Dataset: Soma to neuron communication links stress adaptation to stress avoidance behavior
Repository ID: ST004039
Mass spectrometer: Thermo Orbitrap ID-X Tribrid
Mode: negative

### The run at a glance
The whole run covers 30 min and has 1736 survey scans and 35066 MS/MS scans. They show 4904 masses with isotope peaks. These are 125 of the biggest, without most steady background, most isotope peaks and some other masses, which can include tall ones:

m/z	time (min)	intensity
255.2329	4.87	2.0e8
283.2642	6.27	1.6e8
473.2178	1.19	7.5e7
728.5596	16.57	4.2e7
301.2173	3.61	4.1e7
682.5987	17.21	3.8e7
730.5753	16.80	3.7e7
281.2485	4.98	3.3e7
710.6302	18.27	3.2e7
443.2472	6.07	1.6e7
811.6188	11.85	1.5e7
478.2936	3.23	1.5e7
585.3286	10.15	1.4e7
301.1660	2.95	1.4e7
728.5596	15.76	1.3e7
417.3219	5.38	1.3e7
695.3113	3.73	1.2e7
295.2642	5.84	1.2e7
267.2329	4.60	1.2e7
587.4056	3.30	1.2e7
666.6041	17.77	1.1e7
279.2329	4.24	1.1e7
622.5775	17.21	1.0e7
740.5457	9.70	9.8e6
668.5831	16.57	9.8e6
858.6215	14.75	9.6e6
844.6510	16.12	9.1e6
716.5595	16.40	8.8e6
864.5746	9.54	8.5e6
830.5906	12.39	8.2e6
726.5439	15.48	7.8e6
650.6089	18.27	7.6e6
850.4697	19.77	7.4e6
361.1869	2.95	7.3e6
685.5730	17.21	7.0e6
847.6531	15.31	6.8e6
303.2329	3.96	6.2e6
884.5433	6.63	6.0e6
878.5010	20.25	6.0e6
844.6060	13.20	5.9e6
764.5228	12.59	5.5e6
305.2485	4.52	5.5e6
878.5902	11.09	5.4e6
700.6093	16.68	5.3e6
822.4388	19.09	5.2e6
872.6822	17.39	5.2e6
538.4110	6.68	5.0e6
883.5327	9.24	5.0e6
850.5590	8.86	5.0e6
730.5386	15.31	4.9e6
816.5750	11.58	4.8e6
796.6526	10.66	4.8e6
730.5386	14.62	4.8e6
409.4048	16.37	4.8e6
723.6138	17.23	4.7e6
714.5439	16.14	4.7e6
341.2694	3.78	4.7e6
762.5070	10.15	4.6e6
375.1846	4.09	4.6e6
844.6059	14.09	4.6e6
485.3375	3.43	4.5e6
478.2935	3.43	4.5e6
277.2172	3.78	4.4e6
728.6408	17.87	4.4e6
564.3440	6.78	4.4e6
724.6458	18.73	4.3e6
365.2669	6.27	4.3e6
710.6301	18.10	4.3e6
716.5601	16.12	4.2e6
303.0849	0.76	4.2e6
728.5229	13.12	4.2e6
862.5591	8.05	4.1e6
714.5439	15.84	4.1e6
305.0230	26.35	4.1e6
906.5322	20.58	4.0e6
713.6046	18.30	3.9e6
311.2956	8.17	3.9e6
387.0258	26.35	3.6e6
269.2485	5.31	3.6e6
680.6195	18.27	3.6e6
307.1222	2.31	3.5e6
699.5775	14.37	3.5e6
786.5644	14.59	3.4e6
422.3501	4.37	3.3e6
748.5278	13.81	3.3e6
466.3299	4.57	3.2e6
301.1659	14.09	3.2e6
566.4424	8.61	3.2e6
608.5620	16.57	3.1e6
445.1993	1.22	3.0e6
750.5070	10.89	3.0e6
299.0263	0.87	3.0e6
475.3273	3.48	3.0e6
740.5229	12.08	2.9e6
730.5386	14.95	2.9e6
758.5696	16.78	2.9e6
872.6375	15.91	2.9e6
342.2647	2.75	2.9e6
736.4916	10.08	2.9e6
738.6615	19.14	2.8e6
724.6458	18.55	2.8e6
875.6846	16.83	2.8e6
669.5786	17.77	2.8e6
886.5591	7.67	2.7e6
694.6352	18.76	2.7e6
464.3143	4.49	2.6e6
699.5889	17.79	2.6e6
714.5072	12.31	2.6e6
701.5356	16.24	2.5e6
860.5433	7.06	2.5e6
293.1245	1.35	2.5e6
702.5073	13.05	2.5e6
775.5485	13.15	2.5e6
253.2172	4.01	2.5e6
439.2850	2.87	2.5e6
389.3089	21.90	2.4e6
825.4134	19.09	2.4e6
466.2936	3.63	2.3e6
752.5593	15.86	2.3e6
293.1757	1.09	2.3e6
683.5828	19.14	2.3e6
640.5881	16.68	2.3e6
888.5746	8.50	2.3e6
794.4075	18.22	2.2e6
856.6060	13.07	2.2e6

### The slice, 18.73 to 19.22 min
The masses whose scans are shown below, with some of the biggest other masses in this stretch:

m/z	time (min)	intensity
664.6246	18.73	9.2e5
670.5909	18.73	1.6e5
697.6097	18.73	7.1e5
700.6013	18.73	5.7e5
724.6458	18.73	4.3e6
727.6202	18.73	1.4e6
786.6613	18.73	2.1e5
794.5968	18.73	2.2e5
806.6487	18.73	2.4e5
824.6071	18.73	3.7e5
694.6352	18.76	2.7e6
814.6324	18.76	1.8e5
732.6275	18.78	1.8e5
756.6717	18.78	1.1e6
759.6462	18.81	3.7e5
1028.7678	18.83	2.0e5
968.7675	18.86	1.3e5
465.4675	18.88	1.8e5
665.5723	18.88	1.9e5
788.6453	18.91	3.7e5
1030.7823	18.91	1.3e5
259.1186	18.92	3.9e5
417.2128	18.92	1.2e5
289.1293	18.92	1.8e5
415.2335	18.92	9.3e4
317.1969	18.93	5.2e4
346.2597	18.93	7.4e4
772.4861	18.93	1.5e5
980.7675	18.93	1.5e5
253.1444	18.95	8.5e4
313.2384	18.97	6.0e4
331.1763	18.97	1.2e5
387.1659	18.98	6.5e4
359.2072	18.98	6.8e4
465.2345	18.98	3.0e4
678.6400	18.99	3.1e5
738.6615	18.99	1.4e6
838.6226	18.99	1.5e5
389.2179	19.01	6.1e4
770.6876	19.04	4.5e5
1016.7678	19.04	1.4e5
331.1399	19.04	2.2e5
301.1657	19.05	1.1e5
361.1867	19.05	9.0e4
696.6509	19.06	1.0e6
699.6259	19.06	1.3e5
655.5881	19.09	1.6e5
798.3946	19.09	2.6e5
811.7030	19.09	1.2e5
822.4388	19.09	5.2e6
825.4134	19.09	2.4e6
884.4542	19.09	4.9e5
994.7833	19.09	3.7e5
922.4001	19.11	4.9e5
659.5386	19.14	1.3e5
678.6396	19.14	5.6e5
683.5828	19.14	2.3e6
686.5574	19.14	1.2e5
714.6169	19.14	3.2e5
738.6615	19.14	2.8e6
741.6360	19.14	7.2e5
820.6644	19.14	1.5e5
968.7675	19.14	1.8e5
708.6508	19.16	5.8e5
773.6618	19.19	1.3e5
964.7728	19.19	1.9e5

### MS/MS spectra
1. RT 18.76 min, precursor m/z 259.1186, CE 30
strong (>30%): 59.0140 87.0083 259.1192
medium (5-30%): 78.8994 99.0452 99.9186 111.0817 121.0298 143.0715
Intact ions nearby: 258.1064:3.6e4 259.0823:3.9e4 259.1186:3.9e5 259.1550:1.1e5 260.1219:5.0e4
The ion is C12H19O6-.
Peak assignments: 259.1192: C12H19O6- precursor; 143.0715: C7H11O3- (C5H8O3 lost); 121.0298: C7H5O2-; 111.0817: C7H11O- (C5H8O5 lost); 99.0452: C5H7O2- (C7H12O4 lost); 87.0083: C3H3O3- (C9H16O3 lost); 59.0140: C2H3O2-

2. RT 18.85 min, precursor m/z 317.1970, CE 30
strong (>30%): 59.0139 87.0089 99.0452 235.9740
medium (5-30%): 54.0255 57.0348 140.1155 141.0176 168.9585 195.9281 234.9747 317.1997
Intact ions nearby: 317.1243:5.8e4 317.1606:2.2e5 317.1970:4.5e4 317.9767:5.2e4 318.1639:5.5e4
Tentative composition C16H29O6-. The spectrum may be mixed.
Peak assignments: 317.1997: C16H29O6- precursor; 99.0452: C5H7O2-; 87.0089: C3H3O3-; 59.0139: C2H3O2-; 57.0348: C3H5O-

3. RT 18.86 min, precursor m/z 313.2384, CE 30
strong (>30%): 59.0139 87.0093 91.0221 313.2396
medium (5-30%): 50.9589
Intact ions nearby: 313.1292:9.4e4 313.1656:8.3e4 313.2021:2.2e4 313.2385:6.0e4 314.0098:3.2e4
Tentative composition C18H33O4-. The spectrum may be mixed.
Peak assignments: 313.2396: C18H33O4- precursor; 87.0093: C3H3O3-; 59.0139: C2H3O2-

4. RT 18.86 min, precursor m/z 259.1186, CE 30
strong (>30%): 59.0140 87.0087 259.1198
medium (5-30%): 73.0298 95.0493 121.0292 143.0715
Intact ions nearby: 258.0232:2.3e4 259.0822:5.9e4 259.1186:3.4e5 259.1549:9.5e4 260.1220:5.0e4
The ion is C12H19O6-.
Peak assignments: 259.1198: C12H19O6- precursor; 143.0715: C7H11O3- (C5H8O3 lost); 121.0292: C7H5O2-; 95.0493: C6H7O- (C6H12O5 lost); 87.0087: C3H3O3- (C9H16O3 lost); 73.0298: C3H5O2- (C9H14O4 lost); 59.0140: C2H3O2-

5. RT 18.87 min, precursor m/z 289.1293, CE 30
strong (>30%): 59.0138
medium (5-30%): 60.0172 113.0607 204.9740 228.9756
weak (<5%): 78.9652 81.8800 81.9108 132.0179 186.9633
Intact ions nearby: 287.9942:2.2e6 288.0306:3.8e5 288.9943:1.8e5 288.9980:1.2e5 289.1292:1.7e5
Tentative composition C13H21O7-. This scan alone may not settle the call. The spectrum may be mixed.
Peak assignments: 113.0607: C6H9O2- (C7H12O5 lost); 59.0138: C2H3O2-

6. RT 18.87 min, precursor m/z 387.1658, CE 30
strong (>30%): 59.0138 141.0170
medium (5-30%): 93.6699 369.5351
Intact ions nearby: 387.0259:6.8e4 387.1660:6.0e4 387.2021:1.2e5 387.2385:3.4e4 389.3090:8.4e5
Tentative composition C18H27O9-. This scan alone may not settle the call. Some main peaks are unassigned, so the spectrum may be mixed. The spectrum may be mixed.

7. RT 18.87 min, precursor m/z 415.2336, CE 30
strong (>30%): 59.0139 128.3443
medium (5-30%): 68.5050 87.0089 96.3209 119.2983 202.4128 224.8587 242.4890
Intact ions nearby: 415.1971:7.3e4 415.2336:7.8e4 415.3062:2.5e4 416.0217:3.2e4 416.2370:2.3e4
Tentative composition C21H35O8-. Some main peaks are unassigned, so the spectrum may be mixed. The spectrum may be mixed.

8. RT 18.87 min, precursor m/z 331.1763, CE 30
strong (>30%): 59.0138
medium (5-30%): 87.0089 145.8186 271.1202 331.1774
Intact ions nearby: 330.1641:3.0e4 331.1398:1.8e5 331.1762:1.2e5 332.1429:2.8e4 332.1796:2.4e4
The ion is C16H27O7-.
Peak assignments: 331.1774: C16H27O7- precursor; 87.0089: C3H3O3-; 59.0138: C2H3O2-

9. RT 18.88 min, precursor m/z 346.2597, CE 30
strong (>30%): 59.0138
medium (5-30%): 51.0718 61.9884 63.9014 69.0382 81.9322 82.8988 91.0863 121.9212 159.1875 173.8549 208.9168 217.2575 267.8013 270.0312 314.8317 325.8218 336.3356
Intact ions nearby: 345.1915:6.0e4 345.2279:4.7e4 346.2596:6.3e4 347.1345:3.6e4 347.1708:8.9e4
The ion is C18H36NO5-. Some main peaks are unassigned, so the spectrum may be mixed.

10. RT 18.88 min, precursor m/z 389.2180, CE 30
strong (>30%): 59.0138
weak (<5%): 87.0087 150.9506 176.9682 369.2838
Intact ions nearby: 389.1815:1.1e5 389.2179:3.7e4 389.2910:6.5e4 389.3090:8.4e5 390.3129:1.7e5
The ion is C19H33O8-.
Peak assignments: 59.0138: C2H3O2-

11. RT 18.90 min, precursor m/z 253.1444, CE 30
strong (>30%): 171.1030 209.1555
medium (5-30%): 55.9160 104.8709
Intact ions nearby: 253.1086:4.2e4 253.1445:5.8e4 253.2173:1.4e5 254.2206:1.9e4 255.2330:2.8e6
Likely formula C14H22O4 ([M-H]-, ion C14H21O4-).
Chance of each structure for C14H22O4 [M-H]-: C=C1C(=O)OC(CCCCCCCC)C1C(=O)O (0.32); 4-methyl-2-octyl-5-oxo-2H-furan-3-carboxylic acid, CCCCCCCCC1OC(=O)C(C)=C1C(=O)O (0.06); not listed (0.62)
Peak assignments: 209.1555: C13H21O2- (CO2 lost); 171.1030: C9H15O3- (C5H6O lost)

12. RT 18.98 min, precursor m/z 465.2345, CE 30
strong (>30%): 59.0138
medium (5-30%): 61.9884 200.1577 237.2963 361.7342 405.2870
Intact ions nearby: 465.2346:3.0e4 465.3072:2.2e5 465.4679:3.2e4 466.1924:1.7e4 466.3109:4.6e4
Tentative composition C21H37O11-. This ion alone may not settle the call. The spectrum may be mixed.
Peak assignments: 59.0138: C2H3O2-

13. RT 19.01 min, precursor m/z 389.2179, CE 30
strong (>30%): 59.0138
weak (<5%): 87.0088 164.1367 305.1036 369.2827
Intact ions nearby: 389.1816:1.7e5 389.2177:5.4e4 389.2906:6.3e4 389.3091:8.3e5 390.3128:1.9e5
The ion is C19H33O8-.
Peak assignments: 59.0138: C2H3O2-

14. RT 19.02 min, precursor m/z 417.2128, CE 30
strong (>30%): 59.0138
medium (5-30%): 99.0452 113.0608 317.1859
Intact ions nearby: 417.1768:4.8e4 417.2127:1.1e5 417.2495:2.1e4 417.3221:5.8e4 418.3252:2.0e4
The ion is C20H33O9-.
Peak assignments: 113.0608: C6H9O2-; 99.0452: C5H7O2-; 59.0138: C2H3O2-

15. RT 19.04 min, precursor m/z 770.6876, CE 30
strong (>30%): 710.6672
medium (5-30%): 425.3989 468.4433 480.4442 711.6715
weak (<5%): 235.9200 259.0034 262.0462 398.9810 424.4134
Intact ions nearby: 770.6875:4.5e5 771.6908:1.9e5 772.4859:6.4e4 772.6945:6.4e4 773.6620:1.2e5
Likely formula C44H89NO5 ([M+CH3COO]-, ion C46H92NO7-).
Peak assignments: 710.6672: C44H88NO5- (C2H4O2 lost); 468.4433: C29H58NO3-; 425.3989: C27H53O3-

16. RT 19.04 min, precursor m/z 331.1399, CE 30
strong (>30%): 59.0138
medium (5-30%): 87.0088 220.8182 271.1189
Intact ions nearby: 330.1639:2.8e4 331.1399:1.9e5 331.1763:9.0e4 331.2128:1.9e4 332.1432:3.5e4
The ion is C15H23O8-.
Peak assignments: 271.1189: C13H19O6- (C2H4O2 lost); 87.0088: C3H3O3-; 59.0138: C2H3O2-

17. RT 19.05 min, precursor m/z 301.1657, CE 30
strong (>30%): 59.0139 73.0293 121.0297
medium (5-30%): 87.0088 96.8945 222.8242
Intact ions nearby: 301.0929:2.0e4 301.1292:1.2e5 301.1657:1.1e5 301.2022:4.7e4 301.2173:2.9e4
The ion is C15H25O6-.
Peak assignments: 121.0297: C7H5O2-; 87.0088: C3H3O3-; 73.0293: C3H5O2-; 59.0139: C2H3O2-

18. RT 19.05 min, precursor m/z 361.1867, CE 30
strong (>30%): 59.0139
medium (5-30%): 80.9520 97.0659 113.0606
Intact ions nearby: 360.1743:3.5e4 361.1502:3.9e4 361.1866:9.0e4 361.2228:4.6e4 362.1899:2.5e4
The ion is C17H29O8-.
Peak assignments: 113.0606: C6H9O2-; 97.0659: C6H9O-; 59.0139: C2H3O2-

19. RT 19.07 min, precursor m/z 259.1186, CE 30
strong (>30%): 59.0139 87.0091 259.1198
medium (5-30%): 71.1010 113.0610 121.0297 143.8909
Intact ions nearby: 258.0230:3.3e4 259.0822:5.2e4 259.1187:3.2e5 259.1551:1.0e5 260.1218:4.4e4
The ion is C12H19O6-.
Peak assignments: 259.1198: C12H19O6- precursor; 121.0297: C7H5O2-; 113.0610: C6H9O2- (C6H10O4 lost); 87.0091: C3H3O3- (C9H16O3 lost); 59.0139: C2H3O2-

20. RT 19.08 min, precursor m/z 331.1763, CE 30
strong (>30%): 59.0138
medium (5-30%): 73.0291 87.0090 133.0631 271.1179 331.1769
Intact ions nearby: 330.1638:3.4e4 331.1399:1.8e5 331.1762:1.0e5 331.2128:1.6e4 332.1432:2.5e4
The ion is C16H27O7-.
Peak assignments: 331.1769: C16H27O7- precursor; 271.1179: C13H19O6- (C3H8O lost); 87.0090: C3H3O3-; 73.0291: C3H5O2-; 59.0138: C2H3O2-

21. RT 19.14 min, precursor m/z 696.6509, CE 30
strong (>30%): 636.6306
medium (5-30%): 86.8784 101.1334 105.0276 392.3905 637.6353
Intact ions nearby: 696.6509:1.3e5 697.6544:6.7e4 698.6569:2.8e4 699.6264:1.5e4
[M+CH3COO]- of Cer 41:0;O2, C41H83NO3.
Peak assignments: 636.6306: C41H82NO3- (C2H4O2 lost); 392.3905: C26H50NO-; 101.1334: C7H17-

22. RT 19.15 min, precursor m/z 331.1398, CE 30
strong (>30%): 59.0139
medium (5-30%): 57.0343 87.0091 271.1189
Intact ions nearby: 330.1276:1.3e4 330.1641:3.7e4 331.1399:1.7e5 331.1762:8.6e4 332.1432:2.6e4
The ion is C15H23O8-.
Peak assignments: 271.1189: C13H19O6- (C2H4O2 lost); 87.0091: C3H3O3-; 59.0139: C2H3O2-; 57.0343: C3H5O-

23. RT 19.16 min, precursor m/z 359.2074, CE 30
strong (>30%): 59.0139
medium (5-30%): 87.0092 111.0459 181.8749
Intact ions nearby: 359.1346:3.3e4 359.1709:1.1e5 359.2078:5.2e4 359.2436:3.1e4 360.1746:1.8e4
The ion is C18H31O7-.
Peak assignments: 111.0459: C6H7O2-; 87.0092: C3H3O3-; 59.0139: C2H3O2-

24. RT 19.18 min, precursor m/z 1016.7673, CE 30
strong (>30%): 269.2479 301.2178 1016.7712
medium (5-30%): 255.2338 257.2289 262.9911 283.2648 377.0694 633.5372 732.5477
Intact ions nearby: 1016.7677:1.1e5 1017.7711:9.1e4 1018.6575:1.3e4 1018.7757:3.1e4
Likely formula C60H108NO9P ([M-H]-, ion C60H107NO9P-). Likely class: Glycerophospholipids.
Chance of each structure for C60H108NO9P [M-H]-: CCC=CCC=CCC=CCC=CCC=CCCCC(=O)OC(COC(=O)CCCCCCCCCCCCCCCC)COP(=O)(O)OCCNC(=O)CCCCCCCCCCCCCCCCC (0.50); CCC=CCC=CCC=CCC=CCC=CCCCC(=O)OCC(COP(=O)(O)OCCNC(=O)CCCCCCCCCCCCCCCCC)OC(=O)CCCCCCCCCCCCCCCC (0.15); not listed (0.35)
Peak assignments: 1016.7712: C60H107NO9P- precursor; 633.5372: C40H74O3P-; 301.2178: C20H29O2-; 283.2648: C18H35O2-; 269.2479: C17H33O2-; 255.2338: C16H31O2-

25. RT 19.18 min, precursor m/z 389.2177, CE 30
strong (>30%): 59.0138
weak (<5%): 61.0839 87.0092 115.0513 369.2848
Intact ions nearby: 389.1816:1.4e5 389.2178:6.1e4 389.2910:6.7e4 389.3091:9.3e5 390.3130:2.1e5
The ion is C19H33O8-.
Peak assignments: 59.0138: C2H3O2-

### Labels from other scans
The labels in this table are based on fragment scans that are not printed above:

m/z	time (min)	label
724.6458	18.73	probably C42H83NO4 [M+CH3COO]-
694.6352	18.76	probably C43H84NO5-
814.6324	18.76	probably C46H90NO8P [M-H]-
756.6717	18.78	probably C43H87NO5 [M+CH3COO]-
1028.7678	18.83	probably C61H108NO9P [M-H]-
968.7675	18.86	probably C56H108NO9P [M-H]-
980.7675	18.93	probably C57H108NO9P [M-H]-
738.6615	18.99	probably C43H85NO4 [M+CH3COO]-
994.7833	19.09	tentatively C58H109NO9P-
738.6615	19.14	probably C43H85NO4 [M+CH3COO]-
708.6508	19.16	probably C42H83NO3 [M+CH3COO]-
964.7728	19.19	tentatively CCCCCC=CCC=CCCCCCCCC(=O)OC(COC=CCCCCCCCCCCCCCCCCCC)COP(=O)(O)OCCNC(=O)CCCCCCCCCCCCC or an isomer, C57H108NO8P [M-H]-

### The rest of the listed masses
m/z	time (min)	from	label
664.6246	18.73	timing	probably [M-H]- of the molecule that gives 724.6458 (C42H83NO4)
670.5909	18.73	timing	probably [M+Cl]- of the molecule that gives 694.6352 (C41H81NO3)
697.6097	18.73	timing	probably [M+NO3]- of the molecule that gives 694.6352 (C41H81NO3)
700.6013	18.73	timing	probably [M+Cl]- of the molecule that gives 724.6458 (C42H83NO4)
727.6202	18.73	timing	probably [M+NO3]- of the molecule that gives 724.6458 (C42H83NO4)
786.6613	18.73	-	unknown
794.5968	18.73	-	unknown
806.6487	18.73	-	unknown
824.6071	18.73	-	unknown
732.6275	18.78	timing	probably [M+Cl]- of the molecule that gives 756.6717 (C43H87NO5)
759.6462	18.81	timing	probably [M+NO3]- of the molecule that gives 756.6717 (C43H87NO5)
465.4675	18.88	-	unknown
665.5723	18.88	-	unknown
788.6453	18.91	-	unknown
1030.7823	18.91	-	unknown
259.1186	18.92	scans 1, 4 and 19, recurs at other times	C12H19O6- (perhaps background, or a peak's tail)
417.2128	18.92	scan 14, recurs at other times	C20H33O9- (perhaps background, or a peak's tail)
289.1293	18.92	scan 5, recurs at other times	tentatively C13H21O7- (the spectrum may be mixed) (perhaps background, or a peak's tail)
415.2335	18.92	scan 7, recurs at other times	tentatively C21H35O8- (the spectrum may be mixed) (perhaps background, or a peak's tail)
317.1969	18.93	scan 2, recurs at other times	tentatively C16H29O6- (the spectrum may be mixed) (perhaps background, or a peak's tail)
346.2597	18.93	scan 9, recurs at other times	probably C18H36NO5- (the spectrum may be mixed) (perhaps background, or a peak's tail)
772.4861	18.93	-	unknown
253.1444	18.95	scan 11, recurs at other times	probably C14H22O4 [M-H]- (perhaps background, or a peak's tail)
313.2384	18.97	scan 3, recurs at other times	tentatively C18H33O4- (the spectrum may be mixed) (perhaps background, or a peak's tail)
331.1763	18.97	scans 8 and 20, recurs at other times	C16H27O7- (perhaps background, or a peak's tail)
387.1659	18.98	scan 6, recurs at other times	tentatively C18H27O9- (the spectrum may be mixed) (perhaps background, or a peak's tail)
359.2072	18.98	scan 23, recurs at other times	C18H31O7- (perhaps background, or a peak's tail)
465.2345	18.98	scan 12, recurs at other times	tentatively C21H37O11- (the spectrum may be mixed) (perhaps background, or a peak's tail)
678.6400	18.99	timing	probably [M-H]- of the molecule that gives 738.6615 (C43H85NO4)
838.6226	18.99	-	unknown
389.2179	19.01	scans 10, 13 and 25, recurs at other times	C19H33O8- (perhaps background, or a peak's tail)
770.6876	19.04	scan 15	probably C44H89NO5 [M+CH3COO]-
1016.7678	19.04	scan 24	probably C60H108NO9P [M-H]-
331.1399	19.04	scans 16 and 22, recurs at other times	C15H23O8- (perhaps background, or a peak's tail)
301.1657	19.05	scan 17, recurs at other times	C15H25O6- (perhaps background, or a peak's tail)
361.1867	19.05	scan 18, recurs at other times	C17H29O8- (perhaps background, or a peak's tail)
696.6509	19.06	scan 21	Cer 41:0;O2, C41H83NO3 [M+CH3COO]-
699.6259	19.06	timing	probably [M+NO3]- of the molecule that gives 696.6509 (Cer 41:0;O2)
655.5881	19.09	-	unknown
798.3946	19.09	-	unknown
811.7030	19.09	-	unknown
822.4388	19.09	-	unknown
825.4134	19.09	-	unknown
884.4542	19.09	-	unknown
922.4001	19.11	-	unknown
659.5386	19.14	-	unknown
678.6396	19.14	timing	probably [M-H]- of the molecule that gives 738.6615 (C43H85NO4)
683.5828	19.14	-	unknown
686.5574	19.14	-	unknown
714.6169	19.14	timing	probably [M+Cl]- of the molecule that gives 738.6615 (C43H85NO4)
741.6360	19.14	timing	probably [M+NO3]- of the molecule that gives 738.6615 (C43H85NO4)
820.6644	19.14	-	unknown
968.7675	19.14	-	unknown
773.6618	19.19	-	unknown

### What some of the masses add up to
- At 18.73 min, 4 masses probably come from one molecule, C42H83NO4: 724.6458 [M+CH3COO]-, 664.6246 [M-H]-, 700.6013 [M+Cl]- and 727.6202 [M+NO3]-.
- At 18.76 min, 3 masses probably come from one molecule, C41H81NO3: 694.6352 [M+CH3COO]-, 670.5909 [M+Cl]- and 697.6097 [M+NO3]-.
- At 18.78 min, 3 masses probably come from one molecule, C43H87NO5: 756.6717 [M+CH3COO]-, 732.6275 [M+Cl]- and 759.6462 [M+NO3]-.
- At 18.99 min, 2 masses probably come from one molecule, C43H85NO4: 738.6615 [M+CH3COO]- and 678.6400 [M-H]-.
- At 19.06 min, 2 masses probably come from one molecule, Cer 41:0;O2 (C41H83NO3): 696.6509 [M+CH3COO]- and 699.6259 [M+NO3]-.
- At 19.14 min, 4 masses probably come from one molecule, C43H85NO4: 738.6615 [M+CH3COO]-, 678.6396 [M-H]-, 714.6169 [M+Cl]- and 741.6360 [M+NO3]-.